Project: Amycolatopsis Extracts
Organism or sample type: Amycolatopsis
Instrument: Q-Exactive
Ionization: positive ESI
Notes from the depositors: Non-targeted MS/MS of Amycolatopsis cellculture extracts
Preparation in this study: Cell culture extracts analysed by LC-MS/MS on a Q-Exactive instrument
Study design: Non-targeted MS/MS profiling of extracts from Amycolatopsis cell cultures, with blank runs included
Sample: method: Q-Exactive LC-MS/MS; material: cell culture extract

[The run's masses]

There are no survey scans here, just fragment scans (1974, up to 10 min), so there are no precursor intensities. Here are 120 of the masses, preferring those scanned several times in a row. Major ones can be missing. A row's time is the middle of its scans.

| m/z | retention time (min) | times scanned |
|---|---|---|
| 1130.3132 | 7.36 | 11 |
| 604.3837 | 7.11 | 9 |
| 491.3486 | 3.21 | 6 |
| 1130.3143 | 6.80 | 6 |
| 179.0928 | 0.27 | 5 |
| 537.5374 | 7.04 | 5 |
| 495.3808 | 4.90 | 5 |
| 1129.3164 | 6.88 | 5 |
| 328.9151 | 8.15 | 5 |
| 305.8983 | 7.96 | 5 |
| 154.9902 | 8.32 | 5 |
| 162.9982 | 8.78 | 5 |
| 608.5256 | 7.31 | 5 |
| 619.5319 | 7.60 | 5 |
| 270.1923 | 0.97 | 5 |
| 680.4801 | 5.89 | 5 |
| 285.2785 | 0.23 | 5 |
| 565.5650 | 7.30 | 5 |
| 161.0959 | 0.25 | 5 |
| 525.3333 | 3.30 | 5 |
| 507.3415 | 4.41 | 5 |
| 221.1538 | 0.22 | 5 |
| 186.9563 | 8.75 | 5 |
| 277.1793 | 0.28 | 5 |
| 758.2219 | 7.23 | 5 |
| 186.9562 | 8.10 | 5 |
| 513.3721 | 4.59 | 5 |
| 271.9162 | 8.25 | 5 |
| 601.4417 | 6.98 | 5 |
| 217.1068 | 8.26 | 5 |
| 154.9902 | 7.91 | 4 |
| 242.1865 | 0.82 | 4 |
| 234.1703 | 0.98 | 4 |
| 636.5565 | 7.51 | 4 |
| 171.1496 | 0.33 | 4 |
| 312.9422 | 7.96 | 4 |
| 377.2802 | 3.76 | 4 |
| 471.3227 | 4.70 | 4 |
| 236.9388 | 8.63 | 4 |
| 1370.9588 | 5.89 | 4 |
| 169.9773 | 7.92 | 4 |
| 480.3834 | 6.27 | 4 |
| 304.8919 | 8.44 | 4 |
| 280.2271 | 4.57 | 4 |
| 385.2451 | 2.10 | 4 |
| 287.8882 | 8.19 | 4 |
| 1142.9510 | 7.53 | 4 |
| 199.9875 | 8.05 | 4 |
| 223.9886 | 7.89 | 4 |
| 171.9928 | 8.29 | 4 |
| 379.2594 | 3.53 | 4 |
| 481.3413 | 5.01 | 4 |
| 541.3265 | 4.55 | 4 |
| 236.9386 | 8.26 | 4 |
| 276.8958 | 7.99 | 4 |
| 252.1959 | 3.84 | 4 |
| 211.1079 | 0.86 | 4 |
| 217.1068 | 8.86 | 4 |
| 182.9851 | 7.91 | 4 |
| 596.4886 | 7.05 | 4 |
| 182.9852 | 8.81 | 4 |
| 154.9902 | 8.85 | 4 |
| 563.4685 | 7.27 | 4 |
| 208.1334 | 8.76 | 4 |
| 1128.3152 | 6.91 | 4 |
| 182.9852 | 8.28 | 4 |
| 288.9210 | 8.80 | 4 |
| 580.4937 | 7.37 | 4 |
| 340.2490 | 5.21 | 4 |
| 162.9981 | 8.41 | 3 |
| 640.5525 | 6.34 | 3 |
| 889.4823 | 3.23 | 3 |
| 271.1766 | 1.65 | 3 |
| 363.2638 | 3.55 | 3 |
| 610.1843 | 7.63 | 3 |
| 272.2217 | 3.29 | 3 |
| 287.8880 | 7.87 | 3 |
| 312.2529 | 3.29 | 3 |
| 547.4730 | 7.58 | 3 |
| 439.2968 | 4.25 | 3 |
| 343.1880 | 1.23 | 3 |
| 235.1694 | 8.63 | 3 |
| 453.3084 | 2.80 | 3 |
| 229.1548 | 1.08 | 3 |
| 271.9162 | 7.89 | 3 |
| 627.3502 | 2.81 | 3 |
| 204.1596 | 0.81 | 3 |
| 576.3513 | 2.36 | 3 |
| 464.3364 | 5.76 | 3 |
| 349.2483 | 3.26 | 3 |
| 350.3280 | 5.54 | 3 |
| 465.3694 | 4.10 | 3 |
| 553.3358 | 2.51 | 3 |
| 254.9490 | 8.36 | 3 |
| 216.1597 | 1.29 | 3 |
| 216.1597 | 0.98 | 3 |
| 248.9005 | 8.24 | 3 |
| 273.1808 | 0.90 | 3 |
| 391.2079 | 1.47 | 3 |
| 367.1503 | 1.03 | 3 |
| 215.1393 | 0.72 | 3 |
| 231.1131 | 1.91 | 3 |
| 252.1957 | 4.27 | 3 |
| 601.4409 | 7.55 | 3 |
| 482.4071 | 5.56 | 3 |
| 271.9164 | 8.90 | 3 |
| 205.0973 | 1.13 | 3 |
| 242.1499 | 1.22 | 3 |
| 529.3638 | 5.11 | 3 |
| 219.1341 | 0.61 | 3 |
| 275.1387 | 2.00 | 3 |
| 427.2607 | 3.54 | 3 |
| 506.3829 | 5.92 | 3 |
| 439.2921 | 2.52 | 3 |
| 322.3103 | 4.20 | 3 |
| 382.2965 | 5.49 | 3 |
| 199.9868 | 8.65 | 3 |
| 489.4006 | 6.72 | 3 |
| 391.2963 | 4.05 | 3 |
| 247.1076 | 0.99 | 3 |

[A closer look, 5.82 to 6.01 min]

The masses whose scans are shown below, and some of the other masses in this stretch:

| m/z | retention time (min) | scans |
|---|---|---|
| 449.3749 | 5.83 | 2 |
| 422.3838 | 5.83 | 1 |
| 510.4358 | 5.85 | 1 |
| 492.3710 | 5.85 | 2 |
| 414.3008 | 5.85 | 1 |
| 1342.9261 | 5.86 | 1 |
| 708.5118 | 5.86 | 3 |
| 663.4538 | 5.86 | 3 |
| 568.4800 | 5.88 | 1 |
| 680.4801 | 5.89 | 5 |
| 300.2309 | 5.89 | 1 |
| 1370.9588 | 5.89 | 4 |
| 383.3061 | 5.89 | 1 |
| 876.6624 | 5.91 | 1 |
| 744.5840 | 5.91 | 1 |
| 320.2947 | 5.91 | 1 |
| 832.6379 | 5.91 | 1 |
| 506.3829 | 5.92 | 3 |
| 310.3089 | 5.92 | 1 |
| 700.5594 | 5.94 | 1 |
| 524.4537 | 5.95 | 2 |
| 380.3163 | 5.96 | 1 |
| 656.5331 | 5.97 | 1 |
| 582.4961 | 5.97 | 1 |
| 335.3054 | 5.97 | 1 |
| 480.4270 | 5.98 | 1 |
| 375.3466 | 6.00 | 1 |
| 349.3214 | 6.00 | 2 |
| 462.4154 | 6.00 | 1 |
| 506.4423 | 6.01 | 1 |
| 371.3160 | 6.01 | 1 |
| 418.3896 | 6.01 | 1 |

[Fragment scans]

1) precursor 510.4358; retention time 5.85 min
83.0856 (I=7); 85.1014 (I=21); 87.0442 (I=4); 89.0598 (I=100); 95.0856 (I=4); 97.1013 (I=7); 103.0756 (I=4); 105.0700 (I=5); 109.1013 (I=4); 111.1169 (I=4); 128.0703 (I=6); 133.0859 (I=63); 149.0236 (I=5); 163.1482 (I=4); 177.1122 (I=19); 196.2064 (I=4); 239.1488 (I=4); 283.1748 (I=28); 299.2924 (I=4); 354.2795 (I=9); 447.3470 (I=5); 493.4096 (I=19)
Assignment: Likely formula C27H56O7 ([M+NH4]+, ion C27H60NO7+). Estimated probability 0.96. Class: Organooxygen compounds.
Ranked candidates for C27H56O7 [M+NH4]+:
  CCCCCCCCCCCCCCCOCCOCCOCCOCCOCCOCCO (0.50)
  other (0.50)
Fragment ions:
  493.4096 C27H57O7+ (NH3 lost)
  283.1748 C12H27O7+
  239.1488 C10H23O6+
  196.2064 C13H26N+
  111.1169 C8H15+
  105.0700 C8H9+
  97.1013 C7H13+
  87.0442 C4H7O2+
  85.1014 C6H13+
  83.0856 C6H11+

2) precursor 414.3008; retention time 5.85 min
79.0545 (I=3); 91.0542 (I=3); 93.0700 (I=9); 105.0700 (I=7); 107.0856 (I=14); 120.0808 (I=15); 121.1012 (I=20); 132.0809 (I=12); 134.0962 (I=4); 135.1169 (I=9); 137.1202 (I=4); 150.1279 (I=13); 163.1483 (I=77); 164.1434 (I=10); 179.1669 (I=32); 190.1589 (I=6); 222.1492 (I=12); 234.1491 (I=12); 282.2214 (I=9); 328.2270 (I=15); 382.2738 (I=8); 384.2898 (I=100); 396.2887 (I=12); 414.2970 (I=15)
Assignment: Composition C26H40NO3+; not identified further. Estimated probability 0.99.
Fragment ions:
  414.2970 C26H40NO3+ precursor
  396.2887 C26H38NO2+ (H2O lost)
  384.2898 C25H38NO2+ (CH2O lost)
  382.2738 C25H36NO2+ (CH4O lost)
  328.2270 C21H30NO2+ (C5H10O lost)
  282.2214 C20H28N+ (C6H12O3 lost)
  234.1491 C14H20NO2+ (C12H20O lost)
  222.1492 C13H20NO2+ (C13H20O lost)
  190.1589 C13H20N+
  164.1434 C11H18N+
  163.1483 C12H19+
  150.1279 C10H16N+
  135.1169 C10H15+
  132.0809 C9H10N+
  121.1012 C9H13+
  120.0808 C8H10N+
  107.0856 C8H11+
  105.0700 C8H9+
  93.0700 C7H9+

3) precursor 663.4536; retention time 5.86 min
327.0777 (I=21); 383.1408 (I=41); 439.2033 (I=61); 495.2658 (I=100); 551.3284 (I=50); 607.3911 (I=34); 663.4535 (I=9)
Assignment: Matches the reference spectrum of Tris(2,4-di-tert-butylphenyl)phosphate. Formula C42H63O4P, ion [M+H]+, structure c1(C(C)(C)C)cc(C(C)(C)C)ccc1OP(=O)(Oc1ccc(C(C)(C)C)cc1C(C)(C)C)Oc1ccc(C(C)(C)C)cc1C(C)(C)C. A positional isomer or stereoisomer could give the same spectrum. Class: Organic phosphoric acids and derivatives.
Fragment ions:
  663.4535 C42H64O4P+ precursor
  607.3911 C38H56O4P+ (C4H8 lost)
  551.3284 C34H48O4P+ (C8H16 lost)
  495.2658 C30H40O4P+ (C12H24 lost)
  439.2033 C26H32O4P+
  383.1408 C22H24O4P+

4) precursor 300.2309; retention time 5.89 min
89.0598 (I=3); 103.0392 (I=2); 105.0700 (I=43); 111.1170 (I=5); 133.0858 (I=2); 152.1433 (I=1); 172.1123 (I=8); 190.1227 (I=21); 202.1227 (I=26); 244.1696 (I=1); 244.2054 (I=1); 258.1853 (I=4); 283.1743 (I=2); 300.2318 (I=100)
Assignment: Composition C20H30NO+; not identified further. Estimated probability 1.00.
Fragment ions:
  300.2318 C20H30NO+ precursor
  258.1853 C17H24NO+ (C3H6 lost)
  202.1227 C13H16NO+ (C7H14 lost)
  190.1227 C12H16NO+ (C8H14 lost)
  172.1123 C12H14N+ (C8H16O lost)
  111.1170 C8H15+ (C12H15NO lost)
  105.0700 C8H9+ (C12H21NO lost)

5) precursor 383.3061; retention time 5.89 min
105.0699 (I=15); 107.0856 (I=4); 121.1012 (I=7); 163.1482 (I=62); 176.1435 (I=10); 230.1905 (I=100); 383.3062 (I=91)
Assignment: Likely formula C25H38N2O ([M+H]+, ion C25H39N2O+). Estimated probability 0.93.
Fragment ions:
  383.3062 C25H39N2O+ precursor
  230.1905 C16H24N+ (C9H15NO lost)
  176.1435 C12H18N+
  163.1482 C12H19+
  121.1012 C9H13+
  107.0856 C8H11+
  105.0699 C8H9+

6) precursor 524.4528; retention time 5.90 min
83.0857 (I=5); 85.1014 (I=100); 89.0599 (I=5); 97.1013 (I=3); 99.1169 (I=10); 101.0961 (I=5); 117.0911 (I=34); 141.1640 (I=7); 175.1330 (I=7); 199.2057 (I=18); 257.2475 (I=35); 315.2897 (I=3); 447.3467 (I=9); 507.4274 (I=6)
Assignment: Likely formula C28H58O7 ([M+NH4]+, ion C28H62NO7+). Estimated probability 0.98. Class: Organooxygen compounds.
Ranked candidates for C28H58O7 [M+NH4]+:
  CCCCCCCCCCOCC(C)OCC(C)OCC(C)OCC(C)OCC(C)OCC(C)O (in silico) (0.22)
  other (0.78)
Fragment ions:
  507.4274 C28H59O7+ (NH3 lost)
  257.2475 C16H33O2+
  199.2057 C13H27O+
  175.1330 C9H19O3+
  141.1640 C10H21+
  117.0911 C6H13O2+
  101.0961 C6H13O+
  99.1169 C7H15+
  85.1014 C6H13+
  83.0857 C6H11+

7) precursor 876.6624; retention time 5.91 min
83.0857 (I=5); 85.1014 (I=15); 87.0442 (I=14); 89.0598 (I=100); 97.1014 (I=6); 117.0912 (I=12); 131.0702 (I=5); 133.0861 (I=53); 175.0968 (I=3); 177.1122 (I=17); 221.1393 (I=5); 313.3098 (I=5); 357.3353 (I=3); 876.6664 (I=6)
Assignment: Likely formula C44H90O15 ([M+NH4]+, ion C44H94NO15+). Estimated probability 0.96. Class: Organooxygen compounds.
Ranked candidates for C44H90O15 [M+NH4]+:
  CCCCCCCCCCCCCCCCOCCOCCOCCOCCOCCOCCOCCOCCOCCOCCOCCOCCOCCOCCO (0.43)
  other (0.57)
Fragment ions:
  876.6664 C44H94NO15+ precursor
  313.3098 C20H41O2+
  221.1393 C10H21O5+
  177.1122 C8H17O4+
  133.0861 C6H13O3+
  131.0702 C6H11O3+
  117.0912 C6H13O2+
  97.1014 C7H13+
  89.0598 C4H9O2+
  87.0442 C4H7O2+
  85.1014 C6H13+
  83.0857 C6H11+

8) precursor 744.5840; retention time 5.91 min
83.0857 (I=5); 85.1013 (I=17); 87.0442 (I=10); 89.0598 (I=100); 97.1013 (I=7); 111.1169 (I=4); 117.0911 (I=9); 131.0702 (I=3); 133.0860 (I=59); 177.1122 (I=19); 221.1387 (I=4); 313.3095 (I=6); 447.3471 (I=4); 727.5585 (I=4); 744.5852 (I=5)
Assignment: Likely formula C38H78O12 ([M+NH4]+, ion C38H82NO12+). Estimated probability 0.96. Class: Organooxygen compounds.
Ranked candidates for C38H78O12 [M+NH4]+:
  CCCCCCCCCCCCCCCCOCCOCCOCCOCCOCCOCCOCCOCCOCCOCCOCCO (0.44)
  other (0.56)
Fragment ions:
  744.5852 C38H82NO12+ precursor
  727.5585 C38H79O12+ (NH3 lost)
  313.3095 C20H41O2+
  177.1122 C8H17O4+
  133.0860 C6H13O3+
  117.0911 C6H13O2+
  111.1169 C8H15+
  97.1013 C7H13+
  89.0598 C4H9O2+
  87.0442 C4H7O2+
  85.1013 C6H13+
  83.0857 C6H11+

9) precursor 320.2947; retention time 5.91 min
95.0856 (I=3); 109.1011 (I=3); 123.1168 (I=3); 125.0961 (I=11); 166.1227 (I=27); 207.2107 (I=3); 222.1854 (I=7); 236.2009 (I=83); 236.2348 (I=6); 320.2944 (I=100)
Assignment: Likely formula C21H37NO ([M+H]+, ion C21H38NO+). Estimated probability 0.84.
Fragment ions:
  320.2944 C21H38NO+ precursor
  236.2009 C15H26NO+ (C6H12 lost)
  222.1854 C14H24NO+ (C7H14 lost)
  207.2107 C15H27+ (C6H11NO lost)
  166.1227 C10H16NO+ (C11H22 lost)
  125.0961 C8H13O+ (C13H25N lost)

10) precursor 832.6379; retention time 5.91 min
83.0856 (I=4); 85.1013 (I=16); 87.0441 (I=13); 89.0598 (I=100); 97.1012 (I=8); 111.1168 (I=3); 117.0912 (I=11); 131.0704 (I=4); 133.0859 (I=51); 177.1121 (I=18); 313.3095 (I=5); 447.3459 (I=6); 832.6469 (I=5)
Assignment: Likely formula C42H86O14 ([M+NH4]+, ion C42H90NO14+). Estimated probability 0.96. Class: Organooxygen compounds.
Fragment ions:
  447.3459 C28H47O4+
  313.3095 C20H41O2+
  177.1121 C8H17O4+
  133.0859 C6H13O3+
  131.0704 C6H11O3+
  117.0912 C6H13O2+
  97.1012 C7H13+
  89.0598 C4H9O2+
  87.0441 C4H7O2+
  85.1013 C6H13+

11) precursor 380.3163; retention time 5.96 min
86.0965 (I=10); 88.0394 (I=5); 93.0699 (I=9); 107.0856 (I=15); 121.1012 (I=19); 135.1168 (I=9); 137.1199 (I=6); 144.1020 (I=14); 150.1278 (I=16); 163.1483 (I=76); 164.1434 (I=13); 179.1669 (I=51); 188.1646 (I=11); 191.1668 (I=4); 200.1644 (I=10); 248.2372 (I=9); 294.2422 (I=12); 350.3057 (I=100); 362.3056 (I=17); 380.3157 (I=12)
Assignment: Composition C23H42NO3+; not identified further. Estimated probability 0.98.
Fragment ions:
  380.3157 C23H42NO3+ precursor
  362.3056 C23H40NO2+ (H2O lost)
  350.3057 C22H40NO2+ (CH2O lost)
  294.2422 C18H32NO2+ (C5H10O lost)
  248.2372 C17H30N+ (C6H12O3 lost)
  200.1644 C11H22NO2+ (C12H20O lost)
  188.1646 C10H22NO2+ (C13H20O lost)
  164.1434 C11H18N+
  163.1483 C12H19+
  150.1278 C10H16N+
  144.1020 C7H14NO2+
  135.1168 C10H15+
  121.1012 C9H13+
  107.0856 C8H11+
  93.0699 C7H9+
  88.0394 C3H6NO2+
  86.0965 C5H12N+

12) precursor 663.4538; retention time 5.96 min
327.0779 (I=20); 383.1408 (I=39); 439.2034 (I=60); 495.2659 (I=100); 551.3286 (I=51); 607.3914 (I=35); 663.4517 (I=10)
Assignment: C42H63O4P, seen as [M+H]+. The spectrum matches Tris(2,4-di-tert-butylphenyl)phosphate, CC(C)(C)c1cc(C(C)(C)C)ccc1OP(=O)(Oc1ccc(C(C)(C)C)cc1C(C)(C)C)Oc1ccc(C(C)(C)C)cc1C(C)(C)C (MSI level 2). Class: Organic acids and derivatives > Organic phosphoric acids and derivatives.
Fragment ions:
  663.4517 C42H64O4P+ precursor
  607.3914 C38H56O4P+ (C4H8 lost)
  551.3286 C34H48O4P+ (C8H16 lost)
  495.2659 C30H40O4P+ (C12H24 lost)
  439.2034 C26H32O4P+
  383.1408 C22H24O4P+

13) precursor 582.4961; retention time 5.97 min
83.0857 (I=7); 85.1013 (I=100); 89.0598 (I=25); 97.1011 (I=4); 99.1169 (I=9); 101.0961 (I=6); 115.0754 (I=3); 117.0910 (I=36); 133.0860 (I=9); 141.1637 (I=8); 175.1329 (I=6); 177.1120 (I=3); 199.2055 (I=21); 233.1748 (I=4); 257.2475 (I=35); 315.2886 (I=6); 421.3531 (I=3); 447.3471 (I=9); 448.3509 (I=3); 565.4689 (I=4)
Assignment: Likely formula C31H64O8 ([M+NH4]+, ion C31H68NO8+). Estimated probability 0.93. Class: Organooxygen compounds.
Ranked candidates for C31H64O8 [M+NH4]+:
  CCCCCCCCCCOCC(C)OCC(C)OCC(C)OCC(C)OCC(C)OCC(C)OCC(C)O (in silico) (0.19)
  other (0.81)
Fragment ions:
  315.2886 C19H39O3+
  257.2475 C16H33O2+
  199.2055 C13H27O+
  175.1329 C9H19O3+
  141.1637 C10H21+
  117.0910 C6H13O2+
  101.0961 C6H13O+
  99.1169 C7H15+
  97.1011 C7H13+
  85.1013 C6H13+
  83.0857 C6H11+

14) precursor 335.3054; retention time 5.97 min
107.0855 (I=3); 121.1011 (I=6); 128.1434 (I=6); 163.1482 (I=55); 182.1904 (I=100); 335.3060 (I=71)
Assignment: Likely formula C21H38N2O ([M+H]+, ion C21H39N2O+). Estimated probability 0.72.
Fragment ions:
  335.3060 C21H39N2O+ precursor
  182.1904 C12H24N+ (C9H15NO lost)
  163.1482 C12H19+ (C9H20N2O lost)
  128.1434 C8H18N+
  121.1011 C9H13+

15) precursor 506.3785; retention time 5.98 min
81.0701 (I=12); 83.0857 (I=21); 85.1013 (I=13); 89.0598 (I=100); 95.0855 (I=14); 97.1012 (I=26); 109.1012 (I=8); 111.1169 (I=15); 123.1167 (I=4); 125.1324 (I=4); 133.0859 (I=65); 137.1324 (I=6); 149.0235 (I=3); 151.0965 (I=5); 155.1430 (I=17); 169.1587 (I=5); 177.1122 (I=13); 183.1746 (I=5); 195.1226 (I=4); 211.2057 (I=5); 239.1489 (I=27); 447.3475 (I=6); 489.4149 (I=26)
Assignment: Low-mass fragments fit 137.1324 C10H17+, 111.1169 C8H15+, 109.1012 C8H13+, 97.1012 C7H13+, 95.0855 C7H11+, 89.0598 C4H9O2+, 85.1013 C6H13+, 83.0857 C6H11+, 81.0701 C6H9+. Often a marker: 89.0598 (polyethylene glycol unit); isomers are possible. Formula: undetermined. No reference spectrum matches.

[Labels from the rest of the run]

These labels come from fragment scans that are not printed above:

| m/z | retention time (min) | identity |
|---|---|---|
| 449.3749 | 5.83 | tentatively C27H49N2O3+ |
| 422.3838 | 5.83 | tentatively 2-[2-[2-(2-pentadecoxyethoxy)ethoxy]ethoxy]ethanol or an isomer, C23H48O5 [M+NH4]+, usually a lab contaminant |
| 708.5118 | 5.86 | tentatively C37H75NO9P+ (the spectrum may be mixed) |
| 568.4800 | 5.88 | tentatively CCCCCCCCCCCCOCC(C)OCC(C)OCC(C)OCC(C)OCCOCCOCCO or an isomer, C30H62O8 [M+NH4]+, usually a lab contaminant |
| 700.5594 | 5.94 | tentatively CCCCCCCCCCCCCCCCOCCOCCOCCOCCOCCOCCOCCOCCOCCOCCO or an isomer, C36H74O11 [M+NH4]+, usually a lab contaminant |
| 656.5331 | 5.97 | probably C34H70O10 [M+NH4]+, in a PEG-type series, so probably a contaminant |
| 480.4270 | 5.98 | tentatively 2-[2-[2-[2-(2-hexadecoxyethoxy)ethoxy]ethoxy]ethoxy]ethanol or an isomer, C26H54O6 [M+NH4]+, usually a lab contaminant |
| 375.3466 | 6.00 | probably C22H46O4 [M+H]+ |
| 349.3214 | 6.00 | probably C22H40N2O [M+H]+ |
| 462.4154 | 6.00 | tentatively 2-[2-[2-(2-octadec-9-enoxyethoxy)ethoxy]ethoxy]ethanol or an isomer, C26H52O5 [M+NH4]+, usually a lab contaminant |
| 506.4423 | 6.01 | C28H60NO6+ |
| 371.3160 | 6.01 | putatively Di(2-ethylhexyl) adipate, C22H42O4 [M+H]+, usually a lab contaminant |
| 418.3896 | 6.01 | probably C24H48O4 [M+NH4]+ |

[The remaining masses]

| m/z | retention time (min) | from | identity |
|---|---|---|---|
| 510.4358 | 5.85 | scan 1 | probably C27H56O7 [M+NH4]+ |
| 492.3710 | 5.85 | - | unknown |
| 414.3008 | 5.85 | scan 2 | C26H40NO3+ |
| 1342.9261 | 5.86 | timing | probably [2M+NH4]+ of the molecule that gives 663.4538 (putatively Tris(2,4-di-tert-butylphenyl)phosphate), usually a lab contaminant |
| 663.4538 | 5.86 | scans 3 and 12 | putatively Tris(2,4-di-tert-butylphenyl)phosphate, C42H63O4P [M+H]+, usually a lab contaminant |
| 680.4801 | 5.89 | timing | probably [M+NH4]+ of the molecule that gives 663.4538 (putatively Tris(2,4-di-tert-butylphenyl)phosphate), usually a lab contaminant |
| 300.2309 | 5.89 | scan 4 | C20H30NO+ |
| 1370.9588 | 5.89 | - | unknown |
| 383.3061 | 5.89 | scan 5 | probably C25H38N2O [M+H]+ |
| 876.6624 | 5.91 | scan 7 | probably C44H90O15 [M+NH4]+ |
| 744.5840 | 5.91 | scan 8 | probably C38H78O12 [M+NH4]+, in a PEG-type series, so probably a contaminant |
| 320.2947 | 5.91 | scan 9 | probably C21H37NO [M+H]+ |
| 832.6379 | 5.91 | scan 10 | probably C42H86O14 [M+NH4]+ |
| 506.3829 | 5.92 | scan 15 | unknown |
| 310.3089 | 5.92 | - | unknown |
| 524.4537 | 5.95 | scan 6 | probably C28H58O7 [M+NH4]+, in a PEG-type series, so probably a contaminant |
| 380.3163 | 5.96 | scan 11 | C23H42NO3+ |
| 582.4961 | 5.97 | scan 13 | probably C31H64O8 [M+NH4]+ |
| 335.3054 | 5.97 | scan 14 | probably C21H38N2O [M+H]+ |

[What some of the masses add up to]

- At 5.86 min, 3 masses probably come from one molecule, putatively Tris(2,4-di-tert-butylphenyl)phosphate (C42H63O4P), usually a lab contaminant: 663.4538 [M+H]+, 680.4801 [M+NH4]+ and 1342.9261 [2M+NH4]+.